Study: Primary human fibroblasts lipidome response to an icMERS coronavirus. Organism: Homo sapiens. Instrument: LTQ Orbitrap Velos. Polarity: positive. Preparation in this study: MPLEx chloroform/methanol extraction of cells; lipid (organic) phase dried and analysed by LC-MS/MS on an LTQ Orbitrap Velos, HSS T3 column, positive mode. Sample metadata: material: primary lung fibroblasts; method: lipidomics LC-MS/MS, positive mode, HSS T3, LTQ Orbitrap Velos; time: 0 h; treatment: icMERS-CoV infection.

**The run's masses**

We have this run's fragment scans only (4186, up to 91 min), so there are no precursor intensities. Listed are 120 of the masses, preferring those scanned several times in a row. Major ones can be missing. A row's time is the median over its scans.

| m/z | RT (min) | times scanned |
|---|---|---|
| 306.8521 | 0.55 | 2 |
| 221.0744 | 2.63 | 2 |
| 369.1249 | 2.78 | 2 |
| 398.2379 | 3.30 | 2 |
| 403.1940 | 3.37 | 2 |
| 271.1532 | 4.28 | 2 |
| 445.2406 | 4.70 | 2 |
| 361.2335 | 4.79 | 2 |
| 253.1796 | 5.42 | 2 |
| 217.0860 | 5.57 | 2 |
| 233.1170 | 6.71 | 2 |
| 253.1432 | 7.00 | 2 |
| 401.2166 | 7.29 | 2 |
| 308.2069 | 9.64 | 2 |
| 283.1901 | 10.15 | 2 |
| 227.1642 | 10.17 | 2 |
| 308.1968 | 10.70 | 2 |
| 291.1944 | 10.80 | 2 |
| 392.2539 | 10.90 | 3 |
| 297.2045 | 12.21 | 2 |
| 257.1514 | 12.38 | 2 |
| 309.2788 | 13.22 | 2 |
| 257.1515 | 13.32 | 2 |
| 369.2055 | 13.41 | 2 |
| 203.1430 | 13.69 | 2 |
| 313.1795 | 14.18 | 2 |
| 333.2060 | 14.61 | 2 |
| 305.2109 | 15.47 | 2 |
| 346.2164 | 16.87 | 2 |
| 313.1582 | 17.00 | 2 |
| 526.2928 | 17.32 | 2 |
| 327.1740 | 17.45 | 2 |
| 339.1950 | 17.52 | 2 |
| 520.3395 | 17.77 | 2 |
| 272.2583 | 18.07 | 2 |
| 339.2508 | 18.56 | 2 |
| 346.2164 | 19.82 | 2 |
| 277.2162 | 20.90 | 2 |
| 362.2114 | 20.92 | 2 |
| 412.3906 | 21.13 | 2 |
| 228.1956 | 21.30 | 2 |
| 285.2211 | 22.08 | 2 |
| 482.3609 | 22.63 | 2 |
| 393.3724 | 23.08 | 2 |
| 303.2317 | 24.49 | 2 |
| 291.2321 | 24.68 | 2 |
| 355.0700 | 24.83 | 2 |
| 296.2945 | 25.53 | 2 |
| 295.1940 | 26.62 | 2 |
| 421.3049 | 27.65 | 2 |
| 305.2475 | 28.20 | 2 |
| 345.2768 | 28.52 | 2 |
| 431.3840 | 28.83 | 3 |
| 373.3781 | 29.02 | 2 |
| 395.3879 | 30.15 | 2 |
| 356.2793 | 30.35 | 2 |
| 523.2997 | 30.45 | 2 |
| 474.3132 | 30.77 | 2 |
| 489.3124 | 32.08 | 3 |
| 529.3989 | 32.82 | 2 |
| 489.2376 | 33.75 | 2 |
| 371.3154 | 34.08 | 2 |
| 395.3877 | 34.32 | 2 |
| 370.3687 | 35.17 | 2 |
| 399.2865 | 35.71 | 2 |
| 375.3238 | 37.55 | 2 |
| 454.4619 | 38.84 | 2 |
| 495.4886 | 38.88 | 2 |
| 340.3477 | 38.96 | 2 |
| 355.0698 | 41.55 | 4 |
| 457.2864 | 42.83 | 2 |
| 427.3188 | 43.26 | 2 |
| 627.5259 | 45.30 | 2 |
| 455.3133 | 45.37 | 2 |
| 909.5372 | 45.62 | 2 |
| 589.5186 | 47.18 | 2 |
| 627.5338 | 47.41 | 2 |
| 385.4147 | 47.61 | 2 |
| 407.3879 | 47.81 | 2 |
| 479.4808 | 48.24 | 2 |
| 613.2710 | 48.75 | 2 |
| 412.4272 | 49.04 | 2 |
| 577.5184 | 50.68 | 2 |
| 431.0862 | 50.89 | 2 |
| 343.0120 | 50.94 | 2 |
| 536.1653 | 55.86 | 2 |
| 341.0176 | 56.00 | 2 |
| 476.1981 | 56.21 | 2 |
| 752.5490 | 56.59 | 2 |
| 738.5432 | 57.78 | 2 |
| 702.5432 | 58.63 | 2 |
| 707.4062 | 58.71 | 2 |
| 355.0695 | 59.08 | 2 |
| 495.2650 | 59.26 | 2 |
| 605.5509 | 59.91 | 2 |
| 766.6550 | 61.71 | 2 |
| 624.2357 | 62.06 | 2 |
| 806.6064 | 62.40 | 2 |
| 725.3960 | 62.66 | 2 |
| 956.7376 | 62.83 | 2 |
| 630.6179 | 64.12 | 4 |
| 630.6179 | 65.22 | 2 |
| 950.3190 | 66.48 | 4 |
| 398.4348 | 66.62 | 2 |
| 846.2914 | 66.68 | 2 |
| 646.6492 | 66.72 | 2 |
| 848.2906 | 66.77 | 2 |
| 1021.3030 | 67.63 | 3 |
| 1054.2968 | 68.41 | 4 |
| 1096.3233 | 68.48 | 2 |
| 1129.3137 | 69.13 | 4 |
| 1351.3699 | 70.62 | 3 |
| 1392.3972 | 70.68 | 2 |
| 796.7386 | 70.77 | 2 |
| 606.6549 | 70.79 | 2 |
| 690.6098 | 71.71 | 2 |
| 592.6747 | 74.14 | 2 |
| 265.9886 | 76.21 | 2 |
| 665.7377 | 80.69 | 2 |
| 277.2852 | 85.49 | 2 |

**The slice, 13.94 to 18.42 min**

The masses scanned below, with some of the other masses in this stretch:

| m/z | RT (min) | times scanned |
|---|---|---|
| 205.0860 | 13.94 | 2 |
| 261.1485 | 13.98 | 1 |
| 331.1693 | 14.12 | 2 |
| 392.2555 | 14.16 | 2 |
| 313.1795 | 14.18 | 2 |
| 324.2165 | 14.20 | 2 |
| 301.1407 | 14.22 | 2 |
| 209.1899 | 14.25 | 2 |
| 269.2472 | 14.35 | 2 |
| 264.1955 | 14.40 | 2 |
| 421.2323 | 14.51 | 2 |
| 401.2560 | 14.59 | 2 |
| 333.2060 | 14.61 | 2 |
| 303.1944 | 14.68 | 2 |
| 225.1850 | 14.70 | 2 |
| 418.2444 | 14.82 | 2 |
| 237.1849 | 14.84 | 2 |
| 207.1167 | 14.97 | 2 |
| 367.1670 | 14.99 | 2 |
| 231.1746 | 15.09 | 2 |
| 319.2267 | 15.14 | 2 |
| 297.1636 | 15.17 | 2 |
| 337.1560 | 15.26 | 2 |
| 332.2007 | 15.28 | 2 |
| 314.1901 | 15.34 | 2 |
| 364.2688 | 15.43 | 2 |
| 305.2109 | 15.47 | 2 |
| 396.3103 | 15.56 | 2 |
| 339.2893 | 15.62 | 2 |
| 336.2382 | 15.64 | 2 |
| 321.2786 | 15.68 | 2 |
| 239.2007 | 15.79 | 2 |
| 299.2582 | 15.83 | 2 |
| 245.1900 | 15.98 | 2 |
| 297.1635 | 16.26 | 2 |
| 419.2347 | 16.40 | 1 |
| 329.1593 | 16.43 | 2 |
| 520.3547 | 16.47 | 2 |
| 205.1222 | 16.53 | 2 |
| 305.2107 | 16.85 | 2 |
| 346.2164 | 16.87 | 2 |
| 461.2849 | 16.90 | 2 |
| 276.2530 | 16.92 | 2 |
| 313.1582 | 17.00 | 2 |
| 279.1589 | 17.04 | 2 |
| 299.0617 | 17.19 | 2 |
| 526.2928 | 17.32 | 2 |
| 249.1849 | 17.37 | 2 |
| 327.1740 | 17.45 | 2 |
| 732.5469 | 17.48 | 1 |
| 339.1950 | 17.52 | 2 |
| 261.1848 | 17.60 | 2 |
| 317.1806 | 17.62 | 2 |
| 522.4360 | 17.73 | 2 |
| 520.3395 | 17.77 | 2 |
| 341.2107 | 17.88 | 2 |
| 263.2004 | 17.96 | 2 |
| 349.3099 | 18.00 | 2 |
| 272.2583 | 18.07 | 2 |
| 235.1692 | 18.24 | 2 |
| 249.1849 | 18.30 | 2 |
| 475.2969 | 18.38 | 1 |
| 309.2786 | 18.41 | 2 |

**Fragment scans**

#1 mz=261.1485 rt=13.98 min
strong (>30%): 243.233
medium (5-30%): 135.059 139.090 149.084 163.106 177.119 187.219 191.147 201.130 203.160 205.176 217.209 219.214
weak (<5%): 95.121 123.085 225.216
Composition C16H21O3+; not identified further. A better scan would help confirm this. Much of the strong signal is not assigned to this ion.

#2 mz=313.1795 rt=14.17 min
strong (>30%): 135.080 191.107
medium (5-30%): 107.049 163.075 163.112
Composition C20H25O3+; not identified further.
Peaks:
- m/z 191.107 C12H15O2+
- m/z 163.112 C11H15O+
- m/z 163.075 C10H11O2+
- m/z 135.080 C9H11O+
- m/z 107.049 C7H7O+

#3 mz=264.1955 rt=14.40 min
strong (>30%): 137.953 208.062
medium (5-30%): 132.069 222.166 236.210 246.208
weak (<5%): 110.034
Composition C16H26NO2+; not identified further. A better scan would help confirm this. Much of the strong signal is not assigned to this ion.

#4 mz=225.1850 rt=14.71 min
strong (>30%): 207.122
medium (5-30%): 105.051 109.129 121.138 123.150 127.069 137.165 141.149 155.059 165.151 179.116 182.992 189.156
Composition C14H25O2+; not identified further. A better scan would help confirm this. Much of the strong signal is not assigned to this ion.

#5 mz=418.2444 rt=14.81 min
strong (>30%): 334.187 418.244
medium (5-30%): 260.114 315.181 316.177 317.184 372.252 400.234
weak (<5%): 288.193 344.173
C21H32N5O4+; most likely C21H31N5O4 as [M+H]+. No structure assigned.
Peaks:
- m/z 418.244 C21H32N5O4+ precursor
- m/z 400.234 C21H30N5O3+
- m/z 334.187 C16H24N5O3+
- m/z 317.184 C16H23N5O2+•
- m/z 316.177 C16H22N5O2+
- m/z 315.181 C17H23N4O2+
- m/z 260.114 C12H14N5O2+

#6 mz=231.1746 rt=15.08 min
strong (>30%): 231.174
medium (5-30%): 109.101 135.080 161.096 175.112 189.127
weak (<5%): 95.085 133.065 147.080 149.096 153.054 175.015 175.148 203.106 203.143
Composition C16H23O+; not identified further.
Peaks:
- m/z 231.174 C16H23O+ precursor
- m/z 203.143 C14H19O+
- m/z 189.127 C13H17O+
- m/z 175.148 C13H19+
- m/z 175.112 C12H15O+
- m/z 161.096 C11H13O+
- m/z 149.096 C10H13O+
- m/z 147.080 C10H11O+
- m/z 135.080 C9H11O+
- m/z 133.065 C9H9O+
- m/z 109.101 C8H13+
- m/z 95.085 C7H11+

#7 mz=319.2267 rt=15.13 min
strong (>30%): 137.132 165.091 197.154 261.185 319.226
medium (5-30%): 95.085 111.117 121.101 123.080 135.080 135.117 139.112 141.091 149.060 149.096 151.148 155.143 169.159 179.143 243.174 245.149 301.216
Composition C20H31O3+; not identified further.
Peaks:
- m/z 319.226 C20H31O3+ precursor
- m/z 301.216 C20H29O2+
- m/z 261.185 C17H25O2+
- m/z 243.174 C17H23O+
- m/z 197.154 C12H21O2+
- m/z 179.143 C12H19O+
- m/z 169.159 C11H21O+
- m/z 165.091 C10H13O2+
- m/z 155.143 C10H19O+
- m/z 151.148 C11H19+
- m/z 149.096 C10H13O+
- m/z 149.060 C9H9O2+
- m/z 141.091 C8H13O2+
- m/z 139.112 C9H15O+
- m/z 137.132 C10H17+
- m/z 135.117 C10H15+
- m/z 135.080 C9H11O+
- m/z 123.080 C8H11O+
- m/z 121.101 C9H13+
- m/z 111.117 C8H15+
- m/z 95.085 C7H11+

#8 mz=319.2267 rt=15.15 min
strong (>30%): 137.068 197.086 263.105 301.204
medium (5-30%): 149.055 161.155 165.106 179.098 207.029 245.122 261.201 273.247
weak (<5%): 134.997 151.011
Composition C20H31O3+; not identified further. A better scan would help confirm this. Much of the strong signal is not assigned to this ion.

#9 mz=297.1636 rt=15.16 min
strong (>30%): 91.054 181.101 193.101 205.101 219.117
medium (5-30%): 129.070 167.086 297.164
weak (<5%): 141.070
Composition C23H21+; not identified further.
Peaks:
- m/z 297.164 C23H21+ precursor
- m/z 219.117 C17H15+
- m/z 205.101 C16H13+
- m/z 193.101 C15H13+
- m/z 181.101 C14H13+
- m/z 167.086 C13H11+
- m/z 141.070 C11H9+
- m/z 129.070 C10H9+
- m/z 91.054 C7H7+

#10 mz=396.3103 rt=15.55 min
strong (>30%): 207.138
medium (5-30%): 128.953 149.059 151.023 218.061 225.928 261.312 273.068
Composition C23H42NO4+; not identified further.
Peaks:
- m/z 207.138 C13H19O2+
- m/z 149.059 C9H9O2+

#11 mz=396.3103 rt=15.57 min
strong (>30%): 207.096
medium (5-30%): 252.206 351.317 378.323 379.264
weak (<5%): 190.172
Composition C23H42NO4+; not identified further. A better scan would help confirm this. Much of the strong signal is not assigned to this ion.

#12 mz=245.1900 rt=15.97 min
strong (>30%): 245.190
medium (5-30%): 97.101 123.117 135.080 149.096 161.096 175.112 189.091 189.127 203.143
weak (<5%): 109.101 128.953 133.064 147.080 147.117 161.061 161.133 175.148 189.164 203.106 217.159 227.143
Composition C17H25O+; not identified further.
Peaks:
- m/z 245.190 C17H25O+ precursor
- m/z 217.159 C15H21O+
- m/z 203.143 C14H19O+
- m/z 189.164 C14H21+
- m/z 189.127 C13H17O+
- m/z 175.148 C13H19+
- m/z 175.112 C12H15O+
- m/z 161.133 C12H17+
- m/z 161.096 C11H13O+
- m/z 149.096 C10H13O+
- m/z 147.117 C11H15+
- m/z 147.080 C10H11O+
- m/z 135.080 C9H11O+
- m/z 133.064 C9H9O+
- m/z 123.117 C9H15+
- m/z 109.101 C8H13+
- m/z 97.101 C7H13+

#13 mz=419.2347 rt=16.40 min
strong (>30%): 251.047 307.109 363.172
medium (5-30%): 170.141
[M+H]+ of C24H35O4P; a weak lead is CC(C)(C)c1ccc(OP(=O)(O)Oc2ccccc2C(C)(C)C)c(C(C)(C)C)c1 or something close to it.
Ranked candidates for C24H35O4P [M+H]+:
- CC(C)(C)c1ccc(OP(=O)(O)Oc2ccccc2C(C)(C)C)c(C(C)(C)C)c1, p=11%
- CC(C)(C)c1ccc(OP(=O)(O)Oc2ccc(C(C)(C)C)cc2C(C)(C)C)cc1 (in silico), p=5%
- something else, p=84%
Peaks:
- m/z 363.172 C20H28O4P+
- m/z 307.109 C16H20O4P+
- m/z 251.047 C12H12O4P+

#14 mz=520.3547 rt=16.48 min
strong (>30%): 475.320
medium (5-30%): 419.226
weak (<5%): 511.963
Best ion formula, uncertain: C30H51NO4P+. A better scan would help confirm this.
Peaks:
- m/z 475.320 C28H46NO3P+•

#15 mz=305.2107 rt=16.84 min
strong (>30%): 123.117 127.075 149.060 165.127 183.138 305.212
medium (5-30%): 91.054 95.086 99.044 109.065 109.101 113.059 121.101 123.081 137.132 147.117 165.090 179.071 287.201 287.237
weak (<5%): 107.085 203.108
Composition C19H29O3+; not identified further.
Peaks:
- m/z 305.212 C19H29O3+ precursor
- m/z 287.201 C19H27O2+
- m/z 183.138 C11H19O2+
- m/z 179.071 C10H11O3+
- m/z 165.127 C11H17O+
- m/z 165.090 C10H13O2+
- m/z 149.060 C9H9O2+
- m/z 147.117 C11H15+
- m/z 137.132 C10H17+
- m/z 127.075 C7H11O2+
- m/z 123.117 C9H15+
- m/z 123.081 C8H11O+
- m/z 121.101 C9H13+
- m/z 113.059 C6H9O2+
- m/z 109.101 C8H13+
- m/z 109.065 C7H9O+
- m/z 107.085 C8H11+
- m/z 99.044 C5H7O2+
- m/z 95.086 C7H11+
- m/z 91.054 C7H7+

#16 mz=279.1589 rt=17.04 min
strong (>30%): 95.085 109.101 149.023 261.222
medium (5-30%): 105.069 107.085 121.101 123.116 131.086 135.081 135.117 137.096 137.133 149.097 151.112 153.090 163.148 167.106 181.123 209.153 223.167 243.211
C16H23O4+; most likely C16H22O4 as [M+H]+. No structure assigned.
Ranked candidates for C16H22O4 [M+H]+:
- Dibutyl phthalate, CCCCOC(=O)c1ccccc1C(=O)OCCCC, p=17%
- Octyl hydrogen phthalate, CCCCCCCCOC(=O)c1ccccc1C(=O)O, p=3%
- something else, p=80%
Peaks:
- m/z 209.153 C13H21O2+
- m/z 181.123 C11H17O2+
- m/z 167.106 C10H15O2+
- m/z 163.148 C12H19+
- m/z 153.090 C9H13O2+
- m/z 151.112 C10H15O+
- m/z 149.097 C10H13O+
- m/z 149.023 C8H5O3+
- m/z 137.133 C10H17+
- m/z 137.096 C9H13O+
- m/z 135.117 C10H15+
- m/z 135.081 C9H11O+
- m/z 131.086 C10H11+
- m/z 123.116 C9H15+
- m/z 121.101 C9H13+
- m/z 109.101 C8H13+
- m/z 107.085 C8H11+
- m/z 105.069 C8H9+
- m/z 95.085 C7H11+

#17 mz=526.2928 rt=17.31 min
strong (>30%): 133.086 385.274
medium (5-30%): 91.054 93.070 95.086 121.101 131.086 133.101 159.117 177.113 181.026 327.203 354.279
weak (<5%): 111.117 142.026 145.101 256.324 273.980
lysophosphatidylethanolamine; LPE 22:6; C27H44NO7P; [M+H]+. The chain is known only by its carbons and double bonds.
Peaks:
- m/z 385.274 C25H37O3+
- m/z 354.279 C24H36NO+
- m/z 181.026 C5H10O5P+
- m/z 159.117 C12H15+
- m/z 145.101 C11H13+
- m/z 142.026 C2H9NO4P+
- m/z 133.101 C10H13+
- m/z 131.086 C10H11+
- m/z 121.101 C9H13+
- m/z 111.117 C8H15+
- m/z 95.086 C7H11+
- m/z 93.070 C7H9+
- m/z 91.054 C7H7+

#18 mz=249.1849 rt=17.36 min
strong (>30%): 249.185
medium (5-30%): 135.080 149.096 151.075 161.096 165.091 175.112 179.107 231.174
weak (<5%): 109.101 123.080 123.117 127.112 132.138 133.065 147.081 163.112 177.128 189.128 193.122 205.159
C16H25O2+; most likely C16H24O2 as [M+H]+. No structure assigned.
Peaks:
- m/z 249.185 C16H25O2+ precursor
- m/z 231.174 C16H23O+
- m/z 205.159 C14H21O+
- m/z 193.122 C12H17O2+
- m/z 189.128 C13H17O+
- m/z 179.107 C11H15O2+
- m/z 177.128 C12H17O+
- m/z 175.112 C12H15O+
- m/z 165.091 C10H13O2+
- m/z 163.112 C11H15O+
- m/z 161.096 C11H13O+
- m/z 151.075 C9H11O2+
- m/z 149.096 C10H13O+
- m/z 147.081 C10H11O+
- m/z 135.080 C9H11O+
- m/z 133.065 C9H9O+
- m/z 127.112 C8H15O+
- m/z 123.117 C9H15+
- m/z 123.080 C8H11O+
- m/z 109.101 C8H13+

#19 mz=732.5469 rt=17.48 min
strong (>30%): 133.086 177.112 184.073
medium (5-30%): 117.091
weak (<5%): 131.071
By mass alone: 133.086 C6H13O3+, 117.091 C6H13O2+.

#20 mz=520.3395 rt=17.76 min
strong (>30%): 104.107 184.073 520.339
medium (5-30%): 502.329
Lipid: LPC 18:2 (C26H50NO7P, [M+H]+).
Peaks:
- m/z 520.339 C26H51NO7P+ precursor
- m/z 502.329 C26H49NO6P+
- m/z 184.073 C5H15NO4P+
- m/z 104.107 C5H14NO+

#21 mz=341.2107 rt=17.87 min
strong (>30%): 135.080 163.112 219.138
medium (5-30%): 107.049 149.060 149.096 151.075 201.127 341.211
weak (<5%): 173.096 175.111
Composition C22H29O3+; not identified further.
Peaks:
- m/z 341.211 C22H29O3+ precursor
- m/z 219.138 C14H19O2+
- m/z 201.127 C14H17O+
- m/z 175.111 C12H15O+
- m/z 173.096 C12H13O+
- m/z 163.112 C11H15O+
- m/z 151.075 C9H11O2+
- m/z 149.096 C10H13O+
- m/z 149.060 C9H9O2+
- m/z 135.080 C9H11O+
- m/z 107.049 C7H7O+

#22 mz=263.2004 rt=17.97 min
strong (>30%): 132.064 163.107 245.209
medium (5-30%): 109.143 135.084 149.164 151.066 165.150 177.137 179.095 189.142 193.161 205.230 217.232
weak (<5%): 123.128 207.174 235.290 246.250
Composition C17H27O2+; not identified further. A better scan would help confirm this. Much of the strong signal is not assigned to this ion.

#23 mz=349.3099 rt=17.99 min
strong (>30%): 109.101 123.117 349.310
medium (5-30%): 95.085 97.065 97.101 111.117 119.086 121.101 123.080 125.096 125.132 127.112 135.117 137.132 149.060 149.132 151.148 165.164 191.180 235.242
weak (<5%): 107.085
Composition C23H41O2+; not identified further.
Peaks:
- m/z 349.310 C23H41O2+ precursor
- m/z 235.242 C17H31+
- m/z 191.180 C14H23+
- m/z 165.164 C12H21+
- m/z 151.148 C11H19+
- m/z 149.132 C11H17+
- m/z 137.132 C10H17+
- m/z 135.117 C10H15+
- m/z 127.112 C8H15O+
- m/z 125.132 C9H17+
- m/z 125.096 C8H13O+
- m/z 123.117 C9H15+
- m/z 123.080 C8H11O+
- m/z 121.101 C9H13+
- m/z 119.086 C9H11+
- m/z 111.117 C8H15+
- m/z 109.101 C8H13+
- m/z 107.085 C8H11+
- m/z 97.101 C7H13+
- m/z 97.065 C6H9O+
- m/z 95.085 C7H11+

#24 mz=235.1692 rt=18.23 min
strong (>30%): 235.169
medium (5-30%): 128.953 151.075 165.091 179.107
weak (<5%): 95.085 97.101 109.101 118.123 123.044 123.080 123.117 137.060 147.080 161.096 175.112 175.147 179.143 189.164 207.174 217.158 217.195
C15H23O2+; most likely C15H22O2 as [M+H]+. No structure assigned.
Peaks:
- m/z 235.169 C15H23O2+ precursor
- m/z 217.158 C15H21O+
- m/z 207.174 C14H23O+
- m/z 189.164 C14H21+
- m/z 179.143 C12H19O+
- m/z 179.107 C11H15O2+
- m/z 175.147 C13H19+
- m/z 175.112 C12H15O+
- m/z 165.091 C10H13O2+
- m/z 161.096 C11H13O+
- m/z 151.075 C9H11O2+
- m/z 147.080 C10H11O+
- m/z 137.060 C8H9O2+
- m/z 123.117 C9H15+
- m/z 123.080 C8H11O+
- m/z 123.044 C7H7O2+
- m/z 109.101 C8H13+
- m/z 97.101 C7H13+
- m/z 95.085 C7H11+

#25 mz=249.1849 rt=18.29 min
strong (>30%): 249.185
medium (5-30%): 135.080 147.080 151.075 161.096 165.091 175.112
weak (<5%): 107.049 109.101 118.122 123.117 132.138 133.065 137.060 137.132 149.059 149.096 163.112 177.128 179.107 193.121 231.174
C16H25O2+; most likely C16H24O2 as [M+H]+. No structure assigned. Class: Organooxygen compounds.
Peaks:
- m/z 249.185 C16H25O2+ precursor
- m/z 231.174 C16H23O+
- m/z 193.121 C12H17O2+
- m/z 179.107 C11H15O2+
- m/z 177.128 C12H17O+
- m/z 175.112 C12H15O+
- m/z 165.091 C10H13O2+
- m/z 163.112 C11H15O+
- m/z 161.096 C11H13O+
- m/z 151.075 C9H11O2+
- m/z 149.096 C10H13O+
- m/z 149.059 C9H9O2+
- m/z 147.080 C10H11O+
- m/z 137.132 C10H17+
- m/z 137.060 C8H9O2+
- m/z 135.080 C9H11O+
- m/z 133.065 C9H9O+
- m/z 123.117 C9H15+
- m/z 109.101 C8H13+
- m/z 107.049 C7H7O+

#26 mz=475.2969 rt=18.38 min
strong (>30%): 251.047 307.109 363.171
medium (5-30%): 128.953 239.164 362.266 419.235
C28H44O4P+; most likely C28H43O4P as [M+H]+. No structure assigned. Class: Organic phosphoric acids and derivatives.
Ranked candidates for C28H43O4P [M+H]+:
- bis(2,4-ditert-butylphenyl) hydrogen phosphate, CC(C)(C)c1ccc(OP(=O)(O)Oc2ccc(C(C)(C)C)cc2C(C)(C)C)c(C(C)(C)C)c1, p=35%
- something else, p=65%
Peaks:
- m/z 419.235 C24H36O4P+
- m/z 363.171 C20H28O4P+
- m/z 307.109 C16H20O4P+
- m/z 251.047 C12H12O4P+

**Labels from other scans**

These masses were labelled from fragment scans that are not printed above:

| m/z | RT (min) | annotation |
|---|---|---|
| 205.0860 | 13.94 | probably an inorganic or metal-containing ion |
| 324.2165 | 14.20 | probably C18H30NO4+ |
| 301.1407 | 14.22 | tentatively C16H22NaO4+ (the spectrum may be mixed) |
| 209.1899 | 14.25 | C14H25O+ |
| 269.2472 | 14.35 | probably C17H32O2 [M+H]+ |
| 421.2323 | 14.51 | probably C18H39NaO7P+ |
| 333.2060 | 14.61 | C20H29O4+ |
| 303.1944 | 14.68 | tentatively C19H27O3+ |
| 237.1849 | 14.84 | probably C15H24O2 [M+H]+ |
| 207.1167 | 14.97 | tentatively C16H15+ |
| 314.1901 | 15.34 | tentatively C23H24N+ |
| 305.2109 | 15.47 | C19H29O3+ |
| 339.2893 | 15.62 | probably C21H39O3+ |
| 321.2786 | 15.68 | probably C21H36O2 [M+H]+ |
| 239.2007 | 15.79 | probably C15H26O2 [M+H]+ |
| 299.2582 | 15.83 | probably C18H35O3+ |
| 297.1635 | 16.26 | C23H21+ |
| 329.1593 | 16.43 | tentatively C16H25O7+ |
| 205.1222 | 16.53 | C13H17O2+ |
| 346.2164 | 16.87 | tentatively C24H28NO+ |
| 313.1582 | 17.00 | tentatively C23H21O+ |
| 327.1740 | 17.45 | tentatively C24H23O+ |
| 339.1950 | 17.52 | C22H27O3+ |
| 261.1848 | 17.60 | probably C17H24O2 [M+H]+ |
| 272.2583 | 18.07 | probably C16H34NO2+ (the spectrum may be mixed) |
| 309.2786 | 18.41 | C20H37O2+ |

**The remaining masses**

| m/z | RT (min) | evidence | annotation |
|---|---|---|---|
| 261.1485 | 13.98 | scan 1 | probably C16H21O3+ (the spectrum may be mixed) |
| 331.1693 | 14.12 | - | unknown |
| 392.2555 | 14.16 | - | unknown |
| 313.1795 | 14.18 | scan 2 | C20H25O3+ |
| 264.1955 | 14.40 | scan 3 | probably C16H26NO2+ (the spectrum may be mixed) |
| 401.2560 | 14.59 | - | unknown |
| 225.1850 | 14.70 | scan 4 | probably C14H25O2+ (the spectrum may be mixed) |
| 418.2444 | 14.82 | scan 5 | probably C21H31N5O4 [M+H]+ |
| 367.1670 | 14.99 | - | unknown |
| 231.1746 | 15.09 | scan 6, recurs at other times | C16H23O+ (perhaps background, or a peak's tail) |
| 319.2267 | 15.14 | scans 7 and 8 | C20H31O3+ |
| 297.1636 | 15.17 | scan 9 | C23H21+ |
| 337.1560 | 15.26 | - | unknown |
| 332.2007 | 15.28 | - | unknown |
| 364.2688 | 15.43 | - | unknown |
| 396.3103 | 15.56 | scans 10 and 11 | C23H42NO4+ |
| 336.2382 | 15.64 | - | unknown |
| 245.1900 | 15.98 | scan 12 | C17H25O+ |
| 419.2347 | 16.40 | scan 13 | tentatively CC(C)(C)c1ccc(OP(=O)(O)Oc2ccccc2C(C)(C)C)c(C(C)(C)C)c1 or an isomer, C24H35O4P [M+H]+, usually a lab contaminant |
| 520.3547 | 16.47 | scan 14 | tentatively C30H51NO4P+ |
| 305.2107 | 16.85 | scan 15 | C19H29O3+ |
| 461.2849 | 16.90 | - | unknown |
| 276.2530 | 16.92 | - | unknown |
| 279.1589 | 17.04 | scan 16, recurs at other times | probably C16H22O4 [M+H]+ (perhaps background, or a peak's tail) |
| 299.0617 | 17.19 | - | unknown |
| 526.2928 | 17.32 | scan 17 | LPE 22:6, C27H44NO7P [M+H]+ |
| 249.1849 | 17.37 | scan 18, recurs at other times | probably C16H24O2 [M+H]+ (perhaps background, or a peak's tail) |
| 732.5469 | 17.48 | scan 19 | unknown |
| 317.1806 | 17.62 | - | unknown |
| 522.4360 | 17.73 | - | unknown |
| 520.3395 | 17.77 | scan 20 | LPC 18:2, C26H50NO7P [M+H]+ |
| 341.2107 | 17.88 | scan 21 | C22H29O3+ |
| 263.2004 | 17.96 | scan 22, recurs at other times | probably C17H27O2+ (the spectrum may be mixed) (perhaps background, or a peak's tail) |
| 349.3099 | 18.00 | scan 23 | C23H41O2+ |
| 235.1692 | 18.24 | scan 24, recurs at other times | probably C15H22O2 [M+H]+ (perhaps background, or a peak's tail) |
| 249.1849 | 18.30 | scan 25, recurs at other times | probably C16H24O2 [M+H]+ (perhaps background, or a peak's tail) |
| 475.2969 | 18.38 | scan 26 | probably C28H43O4P [M+H]+ |